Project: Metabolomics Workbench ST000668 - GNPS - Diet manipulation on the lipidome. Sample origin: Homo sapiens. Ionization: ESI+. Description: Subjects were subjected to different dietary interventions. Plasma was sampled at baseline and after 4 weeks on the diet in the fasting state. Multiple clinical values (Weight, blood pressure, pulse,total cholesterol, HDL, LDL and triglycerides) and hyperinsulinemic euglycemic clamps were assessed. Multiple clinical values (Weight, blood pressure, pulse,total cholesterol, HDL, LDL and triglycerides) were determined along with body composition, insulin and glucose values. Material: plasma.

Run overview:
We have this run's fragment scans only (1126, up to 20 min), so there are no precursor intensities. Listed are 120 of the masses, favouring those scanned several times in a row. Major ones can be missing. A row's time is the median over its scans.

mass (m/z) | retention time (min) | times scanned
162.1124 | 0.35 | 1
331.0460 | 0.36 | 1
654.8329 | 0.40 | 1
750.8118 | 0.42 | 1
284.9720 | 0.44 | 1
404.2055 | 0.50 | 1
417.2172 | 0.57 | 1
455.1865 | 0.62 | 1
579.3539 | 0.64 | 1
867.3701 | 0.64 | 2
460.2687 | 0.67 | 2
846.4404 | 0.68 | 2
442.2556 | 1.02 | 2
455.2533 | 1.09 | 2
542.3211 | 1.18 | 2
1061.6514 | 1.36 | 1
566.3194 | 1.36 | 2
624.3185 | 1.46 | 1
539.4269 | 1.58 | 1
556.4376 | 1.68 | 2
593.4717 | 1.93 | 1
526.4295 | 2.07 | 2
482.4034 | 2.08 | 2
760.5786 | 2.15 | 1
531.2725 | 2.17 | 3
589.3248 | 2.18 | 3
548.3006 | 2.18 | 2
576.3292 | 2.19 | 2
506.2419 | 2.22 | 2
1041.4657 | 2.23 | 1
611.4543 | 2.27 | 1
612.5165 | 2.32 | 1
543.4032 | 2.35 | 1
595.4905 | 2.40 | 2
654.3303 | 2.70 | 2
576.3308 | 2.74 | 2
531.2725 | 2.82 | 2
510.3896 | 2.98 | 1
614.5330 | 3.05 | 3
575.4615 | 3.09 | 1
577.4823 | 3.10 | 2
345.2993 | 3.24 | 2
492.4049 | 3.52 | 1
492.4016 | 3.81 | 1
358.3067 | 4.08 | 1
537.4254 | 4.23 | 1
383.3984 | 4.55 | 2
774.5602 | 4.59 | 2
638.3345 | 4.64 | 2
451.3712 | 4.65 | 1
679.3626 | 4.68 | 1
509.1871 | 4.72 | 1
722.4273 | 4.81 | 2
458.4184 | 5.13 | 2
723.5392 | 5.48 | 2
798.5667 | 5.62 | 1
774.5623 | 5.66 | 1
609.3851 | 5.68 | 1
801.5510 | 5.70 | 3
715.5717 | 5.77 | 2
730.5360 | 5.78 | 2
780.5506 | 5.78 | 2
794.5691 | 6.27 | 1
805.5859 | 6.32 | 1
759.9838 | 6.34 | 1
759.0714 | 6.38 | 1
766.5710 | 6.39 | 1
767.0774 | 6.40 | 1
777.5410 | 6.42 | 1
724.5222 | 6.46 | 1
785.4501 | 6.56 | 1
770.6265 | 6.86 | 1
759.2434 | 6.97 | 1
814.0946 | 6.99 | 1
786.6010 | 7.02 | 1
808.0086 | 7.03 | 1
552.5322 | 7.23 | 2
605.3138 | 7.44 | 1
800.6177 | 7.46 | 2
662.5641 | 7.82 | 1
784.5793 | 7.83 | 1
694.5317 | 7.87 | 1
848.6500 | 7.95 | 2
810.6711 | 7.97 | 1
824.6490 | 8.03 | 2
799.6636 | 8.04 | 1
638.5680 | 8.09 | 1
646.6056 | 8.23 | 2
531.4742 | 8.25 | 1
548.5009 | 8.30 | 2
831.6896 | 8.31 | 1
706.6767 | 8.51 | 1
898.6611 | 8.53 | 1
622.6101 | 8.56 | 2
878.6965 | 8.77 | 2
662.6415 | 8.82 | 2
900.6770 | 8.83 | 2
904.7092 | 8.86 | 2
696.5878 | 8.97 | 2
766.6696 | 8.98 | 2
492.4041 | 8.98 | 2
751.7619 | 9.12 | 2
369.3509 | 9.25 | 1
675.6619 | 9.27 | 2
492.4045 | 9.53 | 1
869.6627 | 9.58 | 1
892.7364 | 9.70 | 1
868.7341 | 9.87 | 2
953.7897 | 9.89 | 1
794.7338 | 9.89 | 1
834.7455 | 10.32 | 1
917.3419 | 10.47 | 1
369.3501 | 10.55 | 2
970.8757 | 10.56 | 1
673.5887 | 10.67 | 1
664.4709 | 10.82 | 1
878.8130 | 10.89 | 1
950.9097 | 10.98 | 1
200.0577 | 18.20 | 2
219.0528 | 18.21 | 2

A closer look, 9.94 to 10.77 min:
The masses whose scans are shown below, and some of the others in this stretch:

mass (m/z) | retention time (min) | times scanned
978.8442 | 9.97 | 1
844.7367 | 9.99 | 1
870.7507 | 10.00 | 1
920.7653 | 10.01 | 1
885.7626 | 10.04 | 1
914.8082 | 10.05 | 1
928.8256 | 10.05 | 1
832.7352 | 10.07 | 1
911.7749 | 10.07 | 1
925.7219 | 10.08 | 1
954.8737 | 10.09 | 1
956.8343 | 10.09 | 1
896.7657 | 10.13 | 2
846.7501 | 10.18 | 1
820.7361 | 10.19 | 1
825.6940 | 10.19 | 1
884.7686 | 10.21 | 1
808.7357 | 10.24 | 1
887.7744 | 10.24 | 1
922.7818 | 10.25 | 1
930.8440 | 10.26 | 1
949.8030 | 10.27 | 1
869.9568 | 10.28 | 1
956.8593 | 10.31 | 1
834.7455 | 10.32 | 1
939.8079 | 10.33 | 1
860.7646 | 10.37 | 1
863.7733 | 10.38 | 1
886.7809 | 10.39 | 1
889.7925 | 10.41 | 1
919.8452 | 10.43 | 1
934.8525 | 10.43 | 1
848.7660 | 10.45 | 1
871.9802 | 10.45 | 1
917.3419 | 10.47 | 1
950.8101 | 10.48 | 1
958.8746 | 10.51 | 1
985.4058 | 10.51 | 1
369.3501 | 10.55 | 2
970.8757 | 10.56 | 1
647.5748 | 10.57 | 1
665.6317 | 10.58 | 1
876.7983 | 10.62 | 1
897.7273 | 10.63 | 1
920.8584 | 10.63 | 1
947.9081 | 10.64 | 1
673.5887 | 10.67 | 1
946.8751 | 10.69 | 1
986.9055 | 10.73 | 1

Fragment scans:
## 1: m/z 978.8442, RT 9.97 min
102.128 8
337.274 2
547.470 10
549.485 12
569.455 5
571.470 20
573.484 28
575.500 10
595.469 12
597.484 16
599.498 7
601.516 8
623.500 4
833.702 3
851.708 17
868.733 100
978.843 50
Composition C63H112NO6+; not identified further. (p = 0.98). Likely class: Glycerolipids.
Peak formulas, by exact mass: 547.470 C35H63O4+ | 549.485 C35H65O4+ | 569.455 C37H61O4+ | 571.470 C37H63O4+ | 573.484 C37H65O4+ | 575.500 C37H67O4+ | 595.469 C39H63O4+ | 597.484 C39H65O4+ | 601.516 C39H69O4+ | 851.708 C55H95O6+ | 868.733 C55H98NO6+ | 978.843 precursor

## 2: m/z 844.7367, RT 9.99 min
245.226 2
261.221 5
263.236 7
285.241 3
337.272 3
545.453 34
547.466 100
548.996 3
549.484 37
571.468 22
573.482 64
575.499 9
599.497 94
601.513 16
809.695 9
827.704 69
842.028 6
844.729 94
[M+NH4]+ of TG 50:4, C53H94O6 (rule-based lipid annotation). Only the total of carbons and double bonds is known.
Peak formulas, by exact mass: 261.221 C18H29O+ | 263.236 C18H31O+ | 545.453 C35H61O4+ | 549.484 C35H65O4+ | 571.468 C37H63O4+ | 809.695 C53H93O5+ (H2O + NH3 lost) | 844.729 precursor

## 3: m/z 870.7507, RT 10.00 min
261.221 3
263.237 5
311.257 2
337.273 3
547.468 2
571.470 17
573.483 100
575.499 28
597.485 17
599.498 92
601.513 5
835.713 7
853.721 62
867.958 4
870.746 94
triacylglycerol; TG 52:5; C55H96O6; [M+NH4]+.
Peak formulas, by exact mass: 263.237 C18H31O+ | 571.470 C37H63O4+ | 575.499 C37H67O4+ | 597.485 C39H65O4+ | 835.713 C55H95O5+ (H2O + NH3 lost) | 853.721 C55H97O6+ (NH3 lost) | 870.746 precursor

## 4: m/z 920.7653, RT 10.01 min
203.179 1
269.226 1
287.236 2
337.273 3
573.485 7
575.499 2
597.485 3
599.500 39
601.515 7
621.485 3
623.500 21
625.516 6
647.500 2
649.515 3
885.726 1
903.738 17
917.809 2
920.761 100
Level 3: TG 56:8 | C59H98O6 | [M+NH4]+.
Peak formulas, by exact mass: 287.236 C20H31O+ | 337.273 C21H37O3+ | 573.485 C37H65O4+ | 597.485 C39H65O4+ | 599.500 C39H67O4+ | 601.515 C39H69O4+ | 621.485 C41H65O4+ | 623.500 C41H67O4+ | 625.516 C41H69O4+ | 647.500 C43H67O4+ | 649.515 C43H69O4+ | 903.738 C59H99O6+ (NH3 lost) | 920.761 precursor

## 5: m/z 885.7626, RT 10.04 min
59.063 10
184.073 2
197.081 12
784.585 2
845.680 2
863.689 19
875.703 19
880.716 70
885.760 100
Tentative composition C55H101N2O6+. Another ion of the same compound would help confirm this. Much of the strong signal is not assigned to this ion.

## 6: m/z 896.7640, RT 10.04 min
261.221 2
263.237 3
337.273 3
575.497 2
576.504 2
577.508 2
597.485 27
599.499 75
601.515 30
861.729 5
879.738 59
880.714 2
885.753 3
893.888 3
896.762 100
[M+NH4]+ of TG 54:6, C57H98O6 (rule-based lipid annotation).
Peak formulas, by exact mass: 597.485 C39H65O4+ | 599.499 C39H67O4+ | 601.515 C39H69O4+ | 861.729 C57H97O5+ (H2O + NH3 lost) | 879.738 C57H99O6+ (NH3 lost) | 896.762 precursor

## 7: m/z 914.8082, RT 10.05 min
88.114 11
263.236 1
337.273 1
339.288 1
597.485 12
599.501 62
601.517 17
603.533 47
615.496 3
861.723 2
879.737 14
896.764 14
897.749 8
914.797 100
C58H108NO6+; most likely C58H104O6 as [M+NH4]+. No structure assigned. A better scan would help confirm this. (p = 0.84).
Peak formulas, by exact mass: 599.501 C39H67O4+ | 601.517 C39H69O4+ | 603.533 C39H71O4+ | 615.496 C39H67O5+

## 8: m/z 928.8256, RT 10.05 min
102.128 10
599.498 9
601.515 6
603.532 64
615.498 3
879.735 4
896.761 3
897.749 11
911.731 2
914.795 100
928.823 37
Tentative composition C59H110NO6+. A better scan would help confirm this.

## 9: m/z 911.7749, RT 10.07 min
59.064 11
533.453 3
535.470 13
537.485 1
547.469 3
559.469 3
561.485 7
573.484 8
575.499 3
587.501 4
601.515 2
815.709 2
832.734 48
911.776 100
Composition C57H103N2O6+; not identified further. Another ion of the same compound would help confirm this. (p = 0.96).
Peak formulas, by exact mass: 832.734 C52H98NO6+ (C5H5N lost) | 911.776 precursor

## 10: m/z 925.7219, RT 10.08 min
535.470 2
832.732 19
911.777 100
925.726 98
Appears at about the same time as scan 4, and together they fit one molecule, C59H98O6, as [M+NH4]+ there and [M+Na]+ here. So this ion is probably C59H98NaO6+.

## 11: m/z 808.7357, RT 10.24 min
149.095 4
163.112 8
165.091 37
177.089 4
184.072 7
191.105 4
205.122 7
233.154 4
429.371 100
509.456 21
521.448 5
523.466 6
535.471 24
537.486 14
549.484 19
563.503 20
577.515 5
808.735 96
Level 3: TG 47:1 | C50H94O6 | [M+NH4]+.
Peak formulas, by exact mass: 163.112 C11H15O+ | 165.091 C10H13O2+ | 205.122 C13H17O2+ | 429.371 C29H49O2+ | 509.456 C32H61O4+ | 535.471 C34H63O4+ | 537.486 C34H65O4+ | 549.484 C35H65O4+ | 563.503 C36H67O4+ | 577.515 C37H69O4+ | 808.735 precursor

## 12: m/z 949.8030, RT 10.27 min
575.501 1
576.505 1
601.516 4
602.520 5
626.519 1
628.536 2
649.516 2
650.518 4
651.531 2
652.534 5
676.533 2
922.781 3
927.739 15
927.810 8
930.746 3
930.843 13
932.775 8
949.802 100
Composition C61H106NO6+; not identified further. The selected precursor is its M+1 isotope peak.

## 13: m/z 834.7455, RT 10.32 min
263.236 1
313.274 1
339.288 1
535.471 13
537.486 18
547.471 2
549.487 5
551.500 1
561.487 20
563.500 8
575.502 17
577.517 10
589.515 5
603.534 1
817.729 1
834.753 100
C52H100NO6+; most likely C52H96O6 as [M+NH4]+. No structure assigned. (p = 1.00).
Peak formulas, by exact mass: 313.274 C19H37O3+ | 535.471 C34H63O4+ | 537.486 C34H65O4+ | 547.471 C35H63O4+ | 549.487 C35H65O4+ | 561.487 C36H65O4+ | 563.500 C36H67O4+ | 575.502 C37H67O4+ | 577.517 C37H69O4+ | 589.515 C38H69O4+ | 817.729 C52H97O6+ (NH3 lost) | 834.753 precursor

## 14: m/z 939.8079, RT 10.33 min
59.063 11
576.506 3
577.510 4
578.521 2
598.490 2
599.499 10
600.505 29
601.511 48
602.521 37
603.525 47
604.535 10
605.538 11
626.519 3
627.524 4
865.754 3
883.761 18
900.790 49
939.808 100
Composition C59H107N2O6+; not identified further. Another ion of the same compound would help confirm this. (p = 0.95).
Peak formulas, by exact mass: 577.510 C39H65N2O+ | 601.511 C34H69N2O6+ | 603.525 C38H69NO4+• | 605.538 C41H69N2O+ | 900.790 C56H104N2O6+• | 939.808 precursor

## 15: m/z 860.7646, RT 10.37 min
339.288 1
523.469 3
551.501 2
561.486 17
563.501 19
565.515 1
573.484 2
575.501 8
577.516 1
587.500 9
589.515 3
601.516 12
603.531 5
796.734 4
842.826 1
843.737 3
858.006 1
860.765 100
Composition C54H102NO6+; not identified further. (p = 1.00).
Peak formulas, by exact mass: 523.469 C33H63O4+ | 551.501 C35H67O4+ | 561.486 C36H65O4+ | 563.501 C36H67O4+ | 565.515 C36H69O4+ | 573.484 C37H65O4+ | 575.501 C37H67O4+ | 577.516 C37H69O4+ | 587.500 C38H67O4+ | 589.515 C38H69O4+ | 601.516 C39H69O4+ | 603.531 C39H71O4+ | 796.734 C49H98NO6+ (C5H4 lost) | 843.737 C54H99O6+ (NH3 lost) | 860.765 precursor

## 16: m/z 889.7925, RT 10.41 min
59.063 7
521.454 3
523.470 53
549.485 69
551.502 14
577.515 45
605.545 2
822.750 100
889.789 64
Composition C55H105N2O6+; not identified further. Another ion of the same compound would help confirm this. (p = 0.93).
Peak formulas, by exact mass: 523.470 C33H63O4+ | 551.502 C35H67O4+ | 822.750 C51H100NO6+ (C4H5N lost) | 889.789 precursor

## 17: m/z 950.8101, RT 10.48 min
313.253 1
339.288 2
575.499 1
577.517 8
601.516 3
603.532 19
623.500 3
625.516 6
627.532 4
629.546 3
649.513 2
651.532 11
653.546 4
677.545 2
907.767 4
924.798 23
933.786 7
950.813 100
Composition C61H108NO6+; not identified further. (p = 1.00).
Peak formulas, by exact mass: 313.253 C22H33O+ | 339.288 C21H39O3+ | 577.517 C37H69O4+ | 601.516 C39H69O4+ | 603.532 C39H71O4+ | 623.500 C41H67O4+ | 625.516 C41H69O4+ | 627.532 C41H71O4+ | 629.546 C41H73O4+ | 651.532 C43H71O4+ | 653.546 C43H73O4+ | 677.545 C45H73O4+ | 907.767 C58H101NO6+• | 924.798 C59H106NO6+ (C2H2 lost) | 933.786 C61H105O6+ (NH3 lost) | 950.813 precursor

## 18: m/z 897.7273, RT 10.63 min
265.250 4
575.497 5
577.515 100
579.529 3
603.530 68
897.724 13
Tentative composition C55H102KO6+.
Peak formulas, by exact mass: 575.497 C39H68K+ | 577.515 C37H69O4+ | 603.530 C41H72K+ | 897.724 precursor

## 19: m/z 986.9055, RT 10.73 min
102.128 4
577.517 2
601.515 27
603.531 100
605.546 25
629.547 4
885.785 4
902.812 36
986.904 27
Composition C63H120NO6+; not identified further. (p = 0.99).
Peak formulas, by exact mass: 601.515 C39H69O4+ | 603.531 C39H71O4+ | 605.546 C39H73O4+ | 629.547 C41H73O4+ | 885.785 C57H105O6+ | 902.812 C57H108NO6+ (C6H12 lost) | 986.904 precursor

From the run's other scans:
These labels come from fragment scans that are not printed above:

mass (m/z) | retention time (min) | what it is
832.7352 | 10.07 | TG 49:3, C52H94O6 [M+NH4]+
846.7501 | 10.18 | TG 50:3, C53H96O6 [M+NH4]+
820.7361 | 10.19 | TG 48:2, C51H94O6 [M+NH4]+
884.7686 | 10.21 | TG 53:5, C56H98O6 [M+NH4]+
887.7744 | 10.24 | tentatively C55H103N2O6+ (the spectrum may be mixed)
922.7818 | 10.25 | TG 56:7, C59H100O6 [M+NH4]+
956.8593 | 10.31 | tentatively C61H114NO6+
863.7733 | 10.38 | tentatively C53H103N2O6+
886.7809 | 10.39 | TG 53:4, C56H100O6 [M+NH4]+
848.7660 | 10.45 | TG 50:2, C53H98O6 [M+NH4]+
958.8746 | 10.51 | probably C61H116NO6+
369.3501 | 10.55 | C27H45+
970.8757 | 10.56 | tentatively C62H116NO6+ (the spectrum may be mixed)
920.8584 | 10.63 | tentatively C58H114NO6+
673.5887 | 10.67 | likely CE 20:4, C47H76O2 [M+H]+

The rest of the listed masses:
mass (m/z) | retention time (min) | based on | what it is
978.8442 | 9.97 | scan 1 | C63H112NO6+
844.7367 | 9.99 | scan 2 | TG 50:4, C53H94O6 [M+NH4]+
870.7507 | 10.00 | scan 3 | TG 52:5, C55H96O6 [M+NH4]+
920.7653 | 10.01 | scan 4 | TG 56:8, C59H98O6 [M+NH4]+
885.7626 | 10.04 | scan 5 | tentatively C55H101N2O6+ (the spectrum may be mixed)
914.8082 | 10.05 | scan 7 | probably C58H104O6 [M+NH4]+
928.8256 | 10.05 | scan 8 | tentatively C59H110NO6+
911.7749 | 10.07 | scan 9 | probably C57H103N2O6+
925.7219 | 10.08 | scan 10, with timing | probably [M+Na]+ of the molecule that gives 920.7653 (TG 56:8)
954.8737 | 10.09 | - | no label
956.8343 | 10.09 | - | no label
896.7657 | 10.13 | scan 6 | TG 54:6, C57H98O6 [M+NH4]+
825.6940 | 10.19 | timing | probably [M+Na]+ of the molecule that gives 820.7361 (TG 48:2)
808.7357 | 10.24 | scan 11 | TG 47:1, C50H94O6 [M+NH4]+
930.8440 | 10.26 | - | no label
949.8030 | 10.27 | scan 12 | perhaps an isotope peak of C61H106NO6+
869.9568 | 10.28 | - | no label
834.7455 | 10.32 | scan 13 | probably C52H96O6 [M+NH4]+
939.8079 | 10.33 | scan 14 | probably C59H107N2O6+
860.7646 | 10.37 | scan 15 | C54H102NO6+
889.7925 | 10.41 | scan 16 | probably C55H105N2O6+
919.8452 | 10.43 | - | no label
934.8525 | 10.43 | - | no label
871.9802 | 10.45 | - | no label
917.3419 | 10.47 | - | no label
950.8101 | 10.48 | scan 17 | C61H108NO6+
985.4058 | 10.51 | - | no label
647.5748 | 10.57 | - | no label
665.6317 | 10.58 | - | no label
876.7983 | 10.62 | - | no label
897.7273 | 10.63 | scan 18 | tentatively C55H102KO6+
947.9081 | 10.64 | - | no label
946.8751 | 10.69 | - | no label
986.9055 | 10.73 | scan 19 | C63H120NO6+

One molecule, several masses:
- At 10.01 min, 2 masses probably come from one molecule, TG 56:8 (C59H98O6): 920.7653 [M+NH4]+ and 925.7219 [M+Na]+.
- At 10.19 min, 2 masses probably come from one molecule, TG 48:2 (C51H94O6): 820.7361 [M+NH4]+ and 825.6940 [M+Na]+.